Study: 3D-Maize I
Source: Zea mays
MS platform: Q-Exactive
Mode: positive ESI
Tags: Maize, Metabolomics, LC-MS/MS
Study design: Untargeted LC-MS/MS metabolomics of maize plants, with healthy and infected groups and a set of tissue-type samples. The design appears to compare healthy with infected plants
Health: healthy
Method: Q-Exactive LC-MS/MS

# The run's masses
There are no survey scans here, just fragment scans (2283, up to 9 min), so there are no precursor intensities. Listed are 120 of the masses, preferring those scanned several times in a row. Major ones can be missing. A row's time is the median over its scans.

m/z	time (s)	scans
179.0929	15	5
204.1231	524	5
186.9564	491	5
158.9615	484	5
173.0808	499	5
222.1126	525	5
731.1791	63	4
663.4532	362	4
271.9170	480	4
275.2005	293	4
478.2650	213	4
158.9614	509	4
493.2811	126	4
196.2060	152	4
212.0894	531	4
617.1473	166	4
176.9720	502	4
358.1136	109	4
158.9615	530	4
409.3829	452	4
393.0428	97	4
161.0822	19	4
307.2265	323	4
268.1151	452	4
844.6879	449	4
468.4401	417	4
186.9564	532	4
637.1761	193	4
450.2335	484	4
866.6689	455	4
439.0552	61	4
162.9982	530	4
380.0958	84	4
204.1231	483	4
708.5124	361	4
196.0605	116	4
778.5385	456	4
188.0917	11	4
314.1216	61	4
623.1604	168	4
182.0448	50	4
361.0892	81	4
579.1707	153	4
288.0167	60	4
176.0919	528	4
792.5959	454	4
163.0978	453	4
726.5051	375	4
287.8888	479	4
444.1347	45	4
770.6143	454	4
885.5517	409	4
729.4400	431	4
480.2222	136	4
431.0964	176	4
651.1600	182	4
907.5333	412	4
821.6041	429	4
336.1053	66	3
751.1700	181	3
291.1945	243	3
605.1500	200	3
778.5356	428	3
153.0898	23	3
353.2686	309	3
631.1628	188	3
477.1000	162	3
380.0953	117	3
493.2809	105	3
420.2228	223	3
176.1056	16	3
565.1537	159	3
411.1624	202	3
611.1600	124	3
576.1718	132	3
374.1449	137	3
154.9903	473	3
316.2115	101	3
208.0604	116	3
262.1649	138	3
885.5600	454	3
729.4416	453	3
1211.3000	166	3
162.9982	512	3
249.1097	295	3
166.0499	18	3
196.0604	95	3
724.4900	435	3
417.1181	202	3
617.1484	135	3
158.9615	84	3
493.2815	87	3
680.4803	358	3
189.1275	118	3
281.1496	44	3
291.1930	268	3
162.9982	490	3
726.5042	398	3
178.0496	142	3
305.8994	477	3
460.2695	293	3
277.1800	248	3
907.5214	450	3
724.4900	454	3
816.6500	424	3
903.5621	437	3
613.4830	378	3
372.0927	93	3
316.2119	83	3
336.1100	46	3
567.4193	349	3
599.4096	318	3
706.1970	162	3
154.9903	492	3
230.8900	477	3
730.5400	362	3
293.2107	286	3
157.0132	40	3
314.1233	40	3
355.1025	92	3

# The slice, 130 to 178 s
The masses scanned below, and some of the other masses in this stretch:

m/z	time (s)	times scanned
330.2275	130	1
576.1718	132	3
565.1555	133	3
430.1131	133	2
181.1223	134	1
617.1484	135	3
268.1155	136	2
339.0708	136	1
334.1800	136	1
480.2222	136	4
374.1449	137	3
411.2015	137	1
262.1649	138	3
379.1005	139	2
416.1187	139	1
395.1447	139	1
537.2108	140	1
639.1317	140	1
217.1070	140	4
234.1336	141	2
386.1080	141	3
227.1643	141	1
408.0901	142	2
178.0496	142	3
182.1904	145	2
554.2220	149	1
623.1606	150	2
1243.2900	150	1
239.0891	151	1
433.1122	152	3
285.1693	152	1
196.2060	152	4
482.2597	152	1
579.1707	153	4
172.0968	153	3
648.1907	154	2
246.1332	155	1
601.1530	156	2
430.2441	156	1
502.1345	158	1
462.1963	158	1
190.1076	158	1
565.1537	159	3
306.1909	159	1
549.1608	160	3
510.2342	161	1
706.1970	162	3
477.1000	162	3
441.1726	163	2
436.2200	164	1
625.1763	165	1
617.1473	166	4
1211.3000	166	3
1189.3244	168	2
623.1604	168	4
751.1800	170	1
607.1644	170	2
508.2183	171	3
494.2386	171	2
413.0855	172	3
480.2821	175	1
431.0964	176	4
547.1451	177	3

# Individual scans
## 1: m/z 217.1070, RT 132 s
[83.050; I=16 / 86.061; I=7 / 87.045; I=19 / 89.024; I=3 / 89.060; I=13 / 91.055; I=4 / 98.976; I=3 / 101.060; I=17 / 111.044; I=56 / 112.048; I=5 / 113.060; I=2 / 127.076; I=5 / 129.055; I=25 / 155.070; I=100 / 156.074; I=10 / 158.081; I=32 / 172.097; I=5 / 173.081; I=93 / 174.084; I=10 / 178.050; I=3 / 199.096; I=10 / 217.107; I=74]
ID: The ion is C10H17O5+. Confidence 0.99.
Annotated peaks:
- 83.050 = C5H7O+
- 87.045 = C4H7O2+
- 89.060 = C4H9O2+
- 101.060 = C5H9O2+
- 111.044 = C6H7O2+
- 127.076 = C7H11O2+ loss of C3H6O3
- 129.055 = C6H9O3+ loss of C4H8O2
- 155.070 = C8H11O3+ loss of C2H6O2
- 173.081 = C8H13O4+ loss of C2H4O
- 199.096 = C10H15O4+ loss of H2O
- 217.107 = C10H17O5+ (precursor)

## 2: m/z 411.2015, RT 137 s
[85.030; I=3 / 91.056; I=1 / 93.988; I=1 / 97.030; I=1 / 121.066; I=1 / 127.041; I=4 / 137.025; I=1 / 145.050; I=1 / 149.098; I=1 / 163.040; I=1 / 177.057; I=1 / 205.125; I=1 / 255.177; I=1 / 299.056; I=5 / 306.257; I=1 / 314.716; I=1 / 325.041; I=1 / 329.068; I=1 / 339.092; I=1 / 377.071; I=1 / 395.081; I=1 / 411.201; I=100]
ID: Tentative composition C21H31O8+.

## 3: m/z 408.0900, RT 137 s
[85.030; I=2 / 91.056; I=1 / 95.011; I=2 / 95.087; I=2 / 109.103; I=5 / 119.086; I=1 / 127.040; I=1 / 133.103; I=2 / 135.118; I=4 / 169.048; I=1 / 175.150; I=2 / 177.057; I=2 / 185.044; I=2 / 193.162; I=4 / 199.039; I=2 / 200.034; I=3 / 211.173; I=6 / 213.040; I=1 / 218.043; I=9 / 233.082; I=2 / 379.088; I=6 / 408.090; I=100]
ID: Ion C16H19NNaO10+, likely [M+Na]+ of C16H19NO10; structure open. This ion alone may not settle the call. Confidence 0.92.
Annotated peaks:
- 95.011 = C3H4NaO2+
- 95.087 = C7H11+
- 119.086 = C9H11+
- 127.040 = C6H7O3+
- 169.048 = C6H10NaO4+
- 177.057 = C13H7N+•
- 185.044 = C8H9O5+
- 199.039 = C12H7O3+
- 200.034 = C11H6NO3+
- 213.040 = C9H9O6+
- 218.043 = C9H9NNaO4+
- 233.082 = C13H13O4+
- 379.088 = C15H18NNaO9+•
- 408.090 = C16H19NNaO10+ (precursor)

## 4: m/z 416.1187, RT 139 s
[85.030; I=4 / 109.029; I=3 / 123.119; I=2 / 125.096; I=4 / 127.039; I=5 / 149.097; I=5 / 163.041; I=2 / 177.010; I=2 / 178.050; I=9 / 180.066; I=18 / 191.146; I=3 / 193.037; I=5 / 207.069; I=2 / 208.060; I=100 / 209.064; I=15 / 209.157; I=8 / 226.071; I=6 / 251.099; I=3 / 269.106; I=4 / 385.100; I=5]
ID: Ion C17H22NO11+, likely [M+H]+ of C17H21NO11; structure open. Confidence 0.93.
Candidates for C17H21NO11 [M+H]+, with the chance of each:
- 16% COc1ccc2c(c1OC)OC(OC1OC(COC=O)C(O)C(O)C1O)C(=O)N2 (in silico)
- 84% not listed
Annotated peaks:
- 127.039 = C6H7O3+
- 149.097 = C10H13O+
- 178.050 = C9H8NO3+
- 180.066 = C9H10NO3+
- 208.060 = C10H10NO4+
- 226.071 = C10H12NO5+

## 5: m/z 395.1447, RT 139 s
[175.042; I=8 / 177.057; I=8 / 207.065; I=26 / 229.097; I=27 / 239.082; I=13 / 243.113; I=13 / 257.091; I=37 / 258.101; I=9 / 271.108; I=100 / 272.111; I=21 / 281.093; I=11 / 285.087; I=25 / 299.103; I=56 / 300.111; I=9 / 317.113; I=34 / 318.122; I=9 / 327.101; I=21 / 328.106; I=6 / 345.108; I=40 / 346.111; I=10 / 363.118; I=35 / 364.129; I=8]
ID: Ion C18H23N2O8+, likely [M+H]+ of C18H22N2O8; structure open. Confidence 0.77.
Annotated peaks:
- 207.065 = C11H11O4+
- 229.097 = C13H13N2O2+
- 243.113 = C14H15N2O2+
- 271.108 = C15H15N2O3+
- 281.093 = C16H13N2O3+
- 285.087 = C15H13N2O4+
- 299.103 = C16H15N2O4+
- 317.113 = C16H17N2O5+ loss of C2H6O3
- 345.108 = C17H17N2O6+
- 363.118 = C17H19N2O7+ loss of CH4O

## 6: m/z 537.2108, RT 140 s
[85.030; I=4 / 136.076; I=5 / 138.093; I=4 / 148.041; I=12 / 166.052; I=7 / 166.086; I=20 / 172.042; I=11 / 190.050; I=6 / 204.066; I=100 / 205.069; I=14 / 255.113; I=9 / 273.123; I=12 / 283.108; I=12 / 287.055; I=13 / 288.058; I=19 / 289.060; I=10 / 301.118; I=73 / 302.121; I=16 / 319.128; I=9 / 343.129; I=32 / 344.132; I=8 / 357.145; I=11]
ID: Tentative composition C25H33N2O11+. Confidence 0.70.
Annotated peaks:
- 136.076 = C8H10NO+
- 166.086 = C9H12NO2+
- 190.050 = C10H8NO3+
- 204.066 = C11H10NO3+
- 255.113 = C15H15N2O2+
- 273.123 = C15H17N2O3+
- 283.108 = C16H15N2O3+
- 287.055 = C15H11O6+
- 289.060 = C17H9N2O3+
- 301.118 = C16H17N2O4+
- 319.128 = C16H19N2O5+
- 343.129 = C18H19N2O5+
- 357.145 = C19H21N2O5+

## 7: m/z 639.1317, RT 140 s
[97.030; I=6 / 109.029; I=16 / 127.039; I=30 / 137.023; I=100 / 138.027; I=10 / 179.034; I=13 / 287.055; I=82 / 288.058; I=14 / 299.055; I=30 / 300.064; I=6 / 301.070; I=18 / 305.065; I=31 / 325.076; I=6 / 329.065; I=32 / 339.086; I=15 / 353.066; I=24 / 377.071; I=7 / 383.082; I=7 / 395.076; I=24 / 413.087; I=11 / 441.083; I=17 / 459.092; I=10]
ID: Tentative composition C29H28NaO15+. Confidence 0.56.
Candidates for C29H28O15 [M+Na]+, with the chance of each:
- 20% CC(=O)OCC1OC(Oc2cc(O)c3c(=O)cc(-c4ccc(O)c(O)c4)oc3c2)C(OC(C)=O)C(OC(C)=O)C1OC(C)=O
- 80% not listed
Annotated peaks:
- 109.029 = C6H5O2+
- 127.039 = C6H7O3+
- 137.023 = C7H5O3+
- 179.034 = C9H7O4+
- 287.055 = C15H11O6+
- 353.066 = C19H13O7+
- 441.083 = C22H17O10+

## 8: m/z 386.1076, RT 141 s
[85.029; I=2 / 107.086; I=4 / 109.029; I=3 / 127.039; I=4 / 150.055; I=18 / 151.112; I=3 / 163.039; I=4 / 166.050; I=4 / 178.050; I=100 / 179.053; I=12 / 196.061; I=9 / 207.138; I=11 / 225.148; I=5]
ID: Appears at about the same time as scan 3, and the two masses fit one molecule, C16H19NO10, as [M+Na]+ there and [M+H]+ here. So this ion is probably C16H20NO10+.
Annotated peaks:
- 107.086 = C8H11+
- 150.055 = C8H8NO2+
- 163.039 = C9H7O3+
- 166.050 = C8H8NO3+
- 178.050 = C9H8NO3+
- 196.061 = C9H10NO4+
- 207.138 = C13H19O2+

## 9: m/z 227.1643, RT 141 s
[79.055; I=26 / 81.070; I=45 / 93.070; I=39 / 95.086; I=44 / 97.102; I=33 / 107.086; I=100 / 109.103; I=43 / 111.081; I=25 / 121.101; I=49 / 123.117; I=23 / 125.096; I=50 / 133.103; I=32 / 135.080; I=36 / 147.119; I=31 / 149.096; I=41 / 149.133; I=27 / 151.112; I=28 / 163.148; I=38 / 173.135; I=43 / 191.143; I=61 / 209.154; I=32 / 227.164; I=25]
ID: The ion is C13H23O3+. Confidence 1.00.
Annotated peaks:
- 79.055 = C6H7+
- 81.070 = C6H9+
- 93.070 = C7H9+
- 95.086 = C7H11+
- 97.102 = C7H13+
- 107.086 = C8H11+
- 111.081 = C7H11O+
- 123.117 = C9H15+
- 125.096 = C8H13O+
- 149.096 = C10H13O+
- 149.133 = C11H17+ loss of C2H6O3
- 151.112 = C10H15O+ loss of C3H8O2
- 163.148 = C12H19+ loss of CH2O2 + H2O
- 191.143 = C13H19O+ loss of 2 H2O
- 209.154 = C13H21O2+ loss of H2O
- 227.164 = C13H23O3+ (precursor)

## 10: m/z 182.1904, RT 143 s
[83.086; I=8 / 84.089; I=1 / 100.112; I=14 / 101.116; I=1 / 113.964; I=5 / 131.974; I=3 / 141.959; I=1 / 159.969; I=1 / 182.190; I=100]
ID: The ion is C12H24N+. Confidence 1.00. Likely class: Organonitrogen compounds.
Annotated peaks:
- 83.086 = C6H11+ loss of C6H13N
- 100.112 = C6H14N+ loss of C6H10
- 182.190 = C12H24N+ (precursor)

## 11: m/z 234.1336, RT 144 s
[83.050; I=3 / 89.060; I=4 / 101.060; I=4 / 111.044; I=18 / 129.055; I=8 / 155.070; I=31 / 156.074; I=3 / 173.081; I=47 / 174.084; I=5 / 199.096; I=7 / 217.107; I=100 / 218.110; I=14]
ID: The ion is C10H20NO5+. Confidence 1.00.
Annotated peaks:
- 111.044 = C6H7O2+
- 129.055 = C6H9O3+
- 155.070 = C8H11O3+
- 173.081 = C8H13O4+ loss of C2H7NO
- 199.096 = C10H15O4+ loss of H2O + NH3
- 217.107 = C10H17O5+ loss of NH3

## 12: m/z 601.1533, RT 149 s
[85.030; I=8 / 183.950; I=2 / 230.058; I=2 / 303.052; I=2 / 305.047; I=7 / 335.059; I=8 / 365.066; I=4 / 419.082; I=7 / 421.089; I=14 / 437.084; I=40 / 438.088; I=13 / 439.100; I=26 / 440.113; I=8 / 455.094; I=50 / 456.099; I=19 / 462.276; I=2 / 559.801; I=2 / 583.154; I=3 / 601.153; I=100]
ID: [M+Na]+ of C27H30O14: Vitexin-2''-O-rhamnoside, CC1OC(OC2C(c3c(O)cc(O)c4c(=O)cc(-c5ccc(O)cc5)oc34)OC(CO)C(O)C2O)C(O)C(O)C1O, or an isomer much like it. Confidence 0.98. Likely class: Flavonoids.
Candidates for C27H30O14 [M+Na]+, with the chance of each:
- 33% Vitexin-2''-O-rhamnoside, CC1OC(OC2C(c3c(O)cc(O)c4c(=O)cc(-c5ccc(O)cc5)oc34)OC(CO)C(O)C2O)C(O)C(O)C1O
- 7% isovitexin 2''-O-rhamnoside, CC1OC(OC2C(c3c(O)cc4oc(-c5ccc(O)cc5)cc(=O)c4c3O)OC(CO)C(O)C2O)C(O)C(O)C1O
- 3% CC1OC(OC2C(O)C(CO)OC(c3c(O)cc4oc(-c5ccc(O)cc5)cc(=O)c4c3O)C2O)C(O)C(O)C1O
- 57% not listed
Annotated peaks:
- 335.059 = C10H16NaO11+
- 421.089 = C21H18NaO8+
- 437.084 = C21H18NaO9+
- 439.100 = C21H20NaO9+
- 440.113 = C23H20O9+•
- 455.094 = C21H20NaO10+
- 601.153 = C27H30NaO14+ (precursor)

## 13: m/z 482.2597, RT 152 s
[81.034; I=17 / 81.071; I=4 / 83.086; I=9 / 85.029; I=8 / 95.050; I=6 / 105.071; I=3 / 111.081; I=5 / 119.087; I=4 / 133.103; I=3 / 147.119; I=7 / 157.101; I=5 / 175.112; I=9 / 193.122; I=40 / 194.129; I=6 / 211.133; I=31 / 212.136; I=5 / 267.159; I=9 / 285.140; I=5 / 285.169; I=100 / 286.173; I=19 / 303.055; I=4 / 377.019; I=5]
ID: Ion C21H40NO11+, likely [M+NH4]+ of C21H36O11; structure open. Confidence 0.97.
Annotated peaks:
- 81.034 = C5H5O+
- 83.086 = C6H11+
- 85.029 = C4H5O2+
- 95.050 = C6H7O+
- 111.081 = C7H11O+
- 157.101 = C12H13+
- 175.112 = C12H15O+
- 193.122 = C12H17O2+
- 211.133 = C12H19O3+
- 285.169 = C15H25O5+

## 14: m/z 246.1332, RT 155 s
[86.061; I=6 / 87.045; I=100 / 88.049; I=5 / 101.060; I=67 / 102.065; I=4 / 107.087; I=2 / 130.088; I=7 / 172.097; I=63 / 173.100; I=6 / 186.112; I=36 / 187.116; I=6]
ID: Ion C11H20NO5+, likely [M+H]+ of C11H19NO5; structure open. Confidence 0.91. Likely class: Carboxylic acids and derivatives.
Candidates for C11H19NO5 [M+H]+, with the chance of each:
- 14% CCC(=O)OCCN(CCOC(C)=O)C(C)=O (in silico)
- 5% CCC(=O)N(CCOC(C)=O)CCOC(C)=O (in silico)
- 81% not listed
Annotated peaks:
- 86.061 = C4H8NO+
- 87.045 = C4H7O2+
- 101.060 = C5H9O2+
- 172.097 = C8H14NO3+ loss of C3H6O2
- 186.112 = C9H16NO3+ loss of C2H4O2

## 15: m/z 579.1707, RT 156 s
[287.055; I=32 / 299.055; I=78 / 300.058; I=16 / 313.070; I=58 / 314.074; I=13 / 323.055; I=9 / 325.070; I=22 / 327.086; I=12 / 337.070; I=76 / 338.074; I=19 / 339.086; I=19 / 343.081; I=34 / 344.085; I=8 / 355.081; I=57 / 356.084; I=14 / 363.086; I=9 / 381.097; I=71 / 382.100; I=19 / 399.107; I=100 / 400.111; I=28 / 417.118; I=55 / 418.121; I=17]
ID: Elutes with scan 12, and the two masses fit one molecule, C27H30O14, as [M+Na]+ there and [M+H]+ here. The ion is then C27H31O14+.
Annotated peaks:
- 287.055 = C15H11O6+
- 299.055 = C16H11O6+
- 313.070 = C17H13O6+
- 323.055 = C18H11O6+
- 325.070 = C18H13O6+
- 327.086 = C18H15O6+
- 337.070 = C19H13O6+
- 339.086 = C19H15O6+
- 343.081 = C18H15O7+
- 355.081 = C19H15O7+
- 381.097 = C21H17O7+
- 399.107 = C21H19O8+
- 417.118 = C21H21O9+

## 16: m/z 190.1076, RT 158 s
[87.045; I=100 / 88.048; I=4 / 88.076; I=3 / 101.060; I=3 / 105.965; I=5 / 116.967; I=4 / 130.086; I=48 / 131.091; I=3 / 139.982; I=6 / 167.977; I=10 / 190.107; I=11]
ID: The ion is C8H16NO4+. Confidence 1.00. Likely class: Carboxylic acids and derivatives.
Annotated peaks:
- 87.045 = C4H7O2+
- 130.086 = C6H12NO2+ loss of C2H4O2
- 190.107 = C8H16NO4+ (precursor)

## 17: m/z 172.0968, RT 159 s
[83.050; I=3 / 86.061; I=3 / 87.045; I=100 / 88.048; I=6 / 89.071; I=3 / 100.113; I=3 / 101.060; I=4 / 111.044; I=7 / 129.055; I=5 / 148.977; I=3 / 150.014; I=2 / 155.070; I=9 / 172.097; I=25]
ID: The ion is C8H14NO3+. Confidence 0.99.
Annotated peaks:
- 87.045 = C4H7O2+ loss of C4H7NO
- 101.060 = C5H9O2+ loss of C3H5NO
- 111.044 = C6H7O2+ loss of C2H7NO
- 129.055 = C6H9O3+ loss of C2H5N
- 155.070 = C8H11O3+ loss of NH3
- 172.097 = C8H14NO3+ (precursor)

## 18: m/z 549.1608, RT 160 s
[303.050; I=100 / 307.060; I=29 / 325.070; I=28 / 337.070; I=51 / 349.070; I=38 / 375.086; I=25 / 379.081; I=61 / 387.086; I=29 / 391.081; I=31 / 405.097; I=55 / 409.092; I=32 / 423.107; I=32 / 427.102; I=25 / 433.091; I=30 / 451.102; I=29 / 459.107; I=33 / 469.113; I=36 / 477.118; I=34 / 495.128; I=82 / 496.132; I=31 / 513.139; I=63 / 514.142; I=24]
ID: Ion C26H29O13+, likely [M+H]+ of C26H28O13; structure open. Confidence 0.99.
Candidates for C26H28O13 [M+H]+, with the chance of each:
- 6% CC1OC(c2c(O)c(C3OCC(O)C(O)C3O)c3oc(-c4ccc(O)cc4)cc(=O)c3c2O)C(O)C(O)C1O (in silico)
- 4% CC1OC(c2c(O)c(C3OCC(O)C(O)C3O)c(O)c3c(=O)cc(-c4ccc(O)cc4)oc23)C(O)C(O)C1O (in silico)
- 90% not listed
Annotated peaks:
- 303.050 = C15H11O7+
- 307.060 = C18H11O5+
- 325.070 = C18H13O6+
- 337.070 = C19H13O6+
- 387.086 = C23H15O6+
- 405.097 = C23H17O7+
- 423.107 = C23H19O8+
- 427.102 = C22H19O9+
- 433.091 = C24H17O8+
- 451.102 = C24H19O9+
- 459.107 = C26H19O8+
- 469.113 = C24H21O10+
- 477.118 = C26H21O9+
- 495.128 = C26H23O10+ loss of 3 H2O
- 513.139 = C26H25O11+ loss of 2 H2O

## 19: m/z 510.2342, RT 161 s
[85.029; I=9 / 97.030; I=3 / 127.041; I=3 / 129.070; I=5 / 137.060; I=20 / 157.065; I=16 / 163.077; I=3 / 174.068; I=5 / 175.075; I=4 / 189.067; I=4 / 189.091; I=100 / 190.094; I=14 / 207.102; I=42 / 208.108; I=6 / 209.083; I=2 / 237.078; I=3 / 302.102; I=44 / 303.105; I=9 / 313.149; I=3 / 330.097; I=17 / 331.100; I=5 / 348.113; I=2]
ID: The ion is C25H36NO10+. Confidence 1.00.
Annotated peaks:
- 85.029 = C4H5O2+
- 129.070 = C10H9+
- 137.060 = C8H9O2+
- 157.065 = C11H9O+
- 175.075 = C11H11O2+
- 189.091 = C12H13O2+
- 207.102 = C12H15O3+
- 302.102 = C16H16NO5+

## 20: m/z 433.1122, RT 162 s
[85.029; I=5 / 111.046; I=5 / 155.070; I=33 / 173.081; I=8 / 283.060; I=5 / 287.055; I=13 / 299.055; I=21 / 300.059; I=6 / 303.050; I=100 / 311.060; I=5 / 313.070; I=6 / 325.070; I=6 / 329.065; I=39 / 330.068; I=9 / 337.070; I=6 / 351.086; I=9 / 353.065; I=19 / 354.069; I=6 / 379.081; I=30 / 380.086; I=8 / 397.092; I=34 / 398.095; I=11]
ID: The ion is C21H21O10+. Confidence 1.00. Likely class: Flavonoids.
Annotated peaks:
- 85.029 = C4H5O2+
- 155.070 = C8H11O3+
- 173.081 = C8H13O4+
- 283.060 = C16H11O5+
- 287.055 = C15H11O6+
- 299.055 = C16H11O6+
- 303.050 = C15H11O7+
- 329.065 = C17H13O7+
- 337.070 = C19H13O6+
- 351.086 = C20H15O6+
- 353.065 = C19H13O7+
- 379.081 = C21H15O7+ loss of 3 H2O
- 397.092 = C21H17O8+ loss of 2 H2O

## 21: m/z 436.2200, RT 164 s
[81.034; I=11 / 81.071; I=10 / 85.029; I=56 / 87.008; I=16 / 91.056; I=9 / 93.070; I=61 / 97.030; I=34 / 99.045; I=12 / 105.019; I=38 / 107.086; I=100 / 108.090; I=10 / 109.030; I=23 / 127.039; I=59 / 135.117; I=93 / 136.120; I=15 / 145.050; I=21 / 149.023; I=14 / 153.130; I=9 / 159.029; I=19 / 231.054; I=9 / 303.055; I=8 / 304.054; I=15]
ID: Ion C19H34NO10+, likely [M+NH4]+ of C19H30O10; structure open. Confidence 0.98.
Candidates for C19H30O10 [M+NH4]+, with the chance of each:
- 11% CC(C)C1=CC(OC2OC(COC(=O)CC(=O)O)C(O)C(O)C2O)C(C)(O)CC1
- 4% CC(C)C1=C(OC2OC(COC(=O)CC(=O)O)C(O)C(O)C2O)CC(C)(O)CC1
- 85% not listed
Annotated peaks:
- 81.034 = C5H5O+
- 81.071 = C6H9+
- 85.029 = C4H5O2+
- 87.008 = C3H3O3+
- 93.070 = C7H9+
- 99.045 = C5H7O2+
- 105.019 = C3H5O4+
- 107.086 = C8H11+
- 127.039 = C6H7O3+
- 135.117 = C10H15+
- 145.050 = C6H9O4+
- 149.023 = C8H5O3+
- 159.029 = C6H7O5+

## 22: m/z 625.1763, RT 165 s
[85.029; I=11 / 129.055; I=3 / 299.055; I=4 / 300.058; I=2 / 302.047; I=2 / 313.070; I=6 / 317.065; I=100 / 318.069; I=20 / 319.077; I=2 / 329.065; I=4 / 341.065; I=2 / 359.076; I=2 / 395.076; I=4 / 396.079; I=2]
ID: Putatively isorhamnetin-3-O-rutinoside (C28H32O16, [M+H]+): COc1cc(-c2oc3cc(O)cc(O)c3c(=O)c2OC2OC(COC3OC(C)C(O)C(O)C3O)C(O)C(O)C2O)ccc1O Ambiguous: Isorhamnetin 3-O-neohesperidoside (COc1cc(-c2oc3cc(O)cc(O)c3c(=O)c2OC2OC(CO)C(O)C(O)C2OC2OC(C)C(O)C(O)C2O)ccc1O) fits too.
Annotated peaks:
- 85.029 = C4H5O2+
- 129.055 = C6H9O3+
- 317.065 = C16H13O7+

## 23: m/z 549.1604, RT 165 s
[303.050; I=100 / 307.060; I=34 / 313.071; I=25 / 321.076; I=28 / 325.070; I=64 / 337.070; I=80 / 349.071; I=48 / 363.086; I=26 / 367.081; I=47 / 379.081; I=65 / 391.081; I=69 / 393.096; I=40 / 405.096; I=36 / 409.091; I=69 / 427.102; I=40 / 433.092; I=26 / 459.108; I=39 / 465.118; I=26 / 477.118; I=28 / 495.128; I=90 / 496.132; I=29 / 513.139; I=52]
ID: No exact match. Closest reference: Isoschaftoside, O=c1cc(-c2ccc(O)cc2)oc2c(C3OC(CO)C(O)C(O)C3O)c(O)c(C3OCC(O)C(O)C3O)c(O)c12 ([M+H]+ 565.1552), shifted by -15.9949 (-O). Ion C26H29O13+, neutral C26H28O13. Probably one oxygen fewer (a deoxy form); the site is not known. The link is tentative.
Annotated peaks:
- 307.060 = C18H11O5+
- 313.071 = C17H13O6+
- 321.076 = C19H13O5+
- 325.070 = C18H13O6+
- 337.070 = C19H13O6+
- 367.081 = C20H15O7+
- 427.102 = C22H19O9+
- 433.092 = C24H17O8+
- 459.108 = C26H19O8+
- 465.118 = C25H21O9+
- 477.118 = C26H21O9+
- 495.128 = C26H23O10+ loss of 3 H2O
- 513.139 = C26H25O11+ loss of 2 H2O

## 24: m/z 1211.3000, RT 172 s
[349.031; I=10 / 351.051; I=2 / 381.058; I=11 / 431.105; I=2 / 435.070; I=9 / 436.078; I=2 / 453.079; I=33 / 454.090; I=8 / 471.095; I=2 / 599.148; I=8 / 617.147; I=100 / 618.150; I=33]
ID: The ion is C54H60NaO30+. Much of the strong signal is not assigned to this ion.

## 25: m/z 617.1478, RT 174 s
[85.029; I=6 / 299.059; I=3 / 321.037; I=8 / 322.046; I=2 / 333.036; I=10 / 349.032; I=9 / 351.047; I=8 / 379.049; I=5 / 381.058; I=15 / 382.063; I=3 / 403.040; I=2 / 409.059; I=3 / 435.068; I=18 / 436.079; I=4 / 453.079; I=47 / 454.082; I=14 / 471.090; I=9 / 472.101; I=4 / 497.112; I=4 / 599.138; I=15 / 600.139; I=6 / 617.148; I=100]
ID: Likely 2''-O-rhamnosylisoorietin, CC1OC(OC2C(c3c(O)cc4oc(-c5ccc(O)c(O)c5)cc(=O)c4c3O)OC(CO)C(O)C2O)C(O)C(O)C1O or a close isomer (C27H30O15, [M+Na]+). Confidence 0.85.
Candidates for C27H30O15 [M+Na]+, with the chance of each:
- 33% 2''-O-rhamnosylisoorietin, CC1OC(OC2C(c3c(O)cc4oc(-c5ccc(O)c(O)c5)cc(=O)c4c3O)OC(CO)C(O)C2O)C(O)C(O)C1O
- 4% Orientin 2''-O-rhamnoside, CC1OC(OC2C(c3c(O)cc(O)c4c(=O)cc(-c5ccc(O)c(O)c5)oc34)OC(CO)C(O)C2O)C(O)C(O)C1O
- 63% not listed
Annotated peaks:
- 85.029 = C4H5O2+
- 299.059 = C7H16NaO11+
- 321.037 = C16H10NaO6+
- 333.036 = C17H10NaO6+
- 349.032 = C17H10NaO7+
- 351.047 = C17H12NaO7+
- 379.049 = C11H16NaO13+
- 381.058 = C18H14NaO8+
- 409.059 = C12H18NaO14+
- 435.068 = C21H16NaO9+
- 453.079 = C21H18NaO10+
- 471.090 = C21H20NaO11+
- 599.138 = C27H28NaO14+ loss of H2O
- 617.148 = C27H30NaO15+ (precursor)

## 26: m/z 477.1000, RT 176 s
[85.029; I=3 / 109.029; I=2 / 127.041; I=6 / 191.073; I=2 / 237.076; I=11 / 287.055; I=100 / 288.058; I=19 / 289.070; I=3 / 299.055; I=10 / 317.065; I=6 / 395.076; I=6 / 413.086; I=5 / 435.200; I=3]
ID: Ion C22H21O12+, likely [M+H]+ of C22H20O12; structure open. Confidence 0.96. Likely class: Flavonoids.
Candidates for C22H20O12 [M+H]+, with the chance of each:
- 16% O=C(O)CC1OC(Oc2c(-c3ccc(O)cc3)oc3cc(O)cc(O)c3c2=O)C(O)C(O)C1O
- 84% not listed
Annotated peaks:
- 237.076 = C12H13O5+
- 287.055 = C15H11O6+
- 299.055 = C16H11O6+
- 317.065 = C16H13O7+
- 395.076 = C21H15O8+

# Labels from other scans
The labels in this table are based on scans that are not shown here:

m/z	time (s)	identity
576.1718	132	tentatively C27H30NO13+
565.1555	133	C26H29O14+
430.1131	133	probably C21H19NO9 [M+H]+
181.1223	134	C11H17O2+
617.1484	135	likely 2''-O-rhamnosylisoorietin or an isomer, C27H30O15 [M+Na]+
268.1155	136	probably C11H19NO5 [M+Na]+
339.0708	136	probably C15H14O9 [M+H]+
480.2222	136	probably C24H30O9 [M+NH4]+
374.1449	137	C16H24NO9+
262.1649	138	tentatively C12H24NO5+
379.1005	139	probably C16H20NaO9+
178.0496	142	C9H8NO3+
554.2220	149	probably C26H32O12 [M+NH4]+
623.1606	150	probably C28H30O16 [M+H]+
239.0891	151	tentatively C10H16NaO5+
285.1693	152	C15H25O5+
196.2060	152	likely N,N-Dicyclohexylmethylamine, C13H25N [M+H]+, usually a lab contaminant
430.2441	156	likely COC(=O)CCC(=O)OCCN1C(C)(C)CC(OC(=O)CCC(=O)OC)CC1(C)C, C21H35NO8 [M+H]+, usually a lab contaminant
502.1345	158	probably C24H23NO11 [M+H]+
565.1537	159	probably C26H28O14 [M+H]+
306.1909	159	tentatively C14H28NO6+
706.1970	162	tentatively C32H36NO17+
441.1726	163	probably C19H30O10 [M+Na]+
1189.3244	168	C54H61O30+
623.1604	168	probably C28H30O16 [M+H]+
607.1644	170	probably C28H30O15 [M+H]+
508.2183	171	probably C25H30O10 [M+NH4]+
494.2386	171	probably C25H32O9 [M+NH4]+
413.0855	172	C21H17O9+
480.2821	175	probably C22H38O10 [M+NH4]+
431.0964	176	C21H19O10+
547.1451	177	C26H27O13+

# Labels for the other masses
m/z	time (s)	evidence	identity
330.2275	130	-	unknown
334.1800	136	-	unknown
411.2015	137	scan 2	tentatively C21H31O8+
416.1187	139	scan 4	probably C17H21NO11 [M+H]+
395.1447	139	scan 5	probably C18H22N2O8 [M+H]+
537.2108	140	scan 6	tentatively C25H33N2O11+
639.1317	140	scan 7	tentatively C29H28NaO15+
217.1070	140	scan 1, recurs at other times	C10H17O5+ (perhaps background, or a peak's tail)
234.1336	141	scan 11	C10H20NO5+
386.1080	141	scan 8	probably C16H19NO10 [M+H]+
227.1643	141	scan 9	C13H23O3+
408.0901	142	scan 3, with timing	probably [M+Na]+ of the molecule that gives 386.1080 (C16H19NO10)
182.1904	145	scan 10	C12H24N+
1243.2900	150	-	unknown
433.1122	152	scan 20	C21H21O10+
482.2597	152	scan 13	probably C21H36O11 [M+NH4]+
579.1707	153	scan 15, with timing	probably [M+H]+ of the molecule that gives 601.1530 (Vitexin-2''-O-rhamnoside or an isomer)
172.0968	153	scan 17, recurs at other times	C8H14NO3+ (perhaps background, or a peak's tail)
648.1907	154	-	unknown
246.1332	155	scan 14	probably C11H19NO5 [M+H]+
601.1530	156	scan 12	Vitexin-2''-O-rhamnoside or an isomer, C27H30O14 [M+Na]+
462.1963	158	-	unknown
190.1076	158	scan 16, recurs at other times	C8H16NO4+ (perhaps background, or a peak's tail)
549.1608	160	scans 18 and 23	probably C26H28O13 [M+H]+
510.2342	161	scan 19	C25H36NO10+
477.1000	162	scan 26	probably C22H20O12 [M+H]+
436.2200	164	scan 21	probably C19H30O10 [M+NH4]+
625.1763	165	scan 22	putatively isorhamnetin-3-O-rutinoside or an isomer, C28H32O16 [M+H]+
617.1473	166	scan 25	likely 2''-O-rhamnosylisoorietin or an isomer, C27H30O15 [M+Na]+
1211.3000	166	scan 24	probably C54H60NaO30+ (the spectrum may be mixed)
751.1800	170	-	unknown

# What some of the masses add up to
- At 141 s, 2 masses probably come from one molecule, C16H19NO10: 386.1080 [M+H]+ and 408.0901 [M+Na]+.
- At 156 s, 2 masses probably come from one molecule, Vitexin-2''-O-rhamnoside or an isomer (C27H30O14): 601.1530 [M+Na]+ and 579.1707 [M+H]+.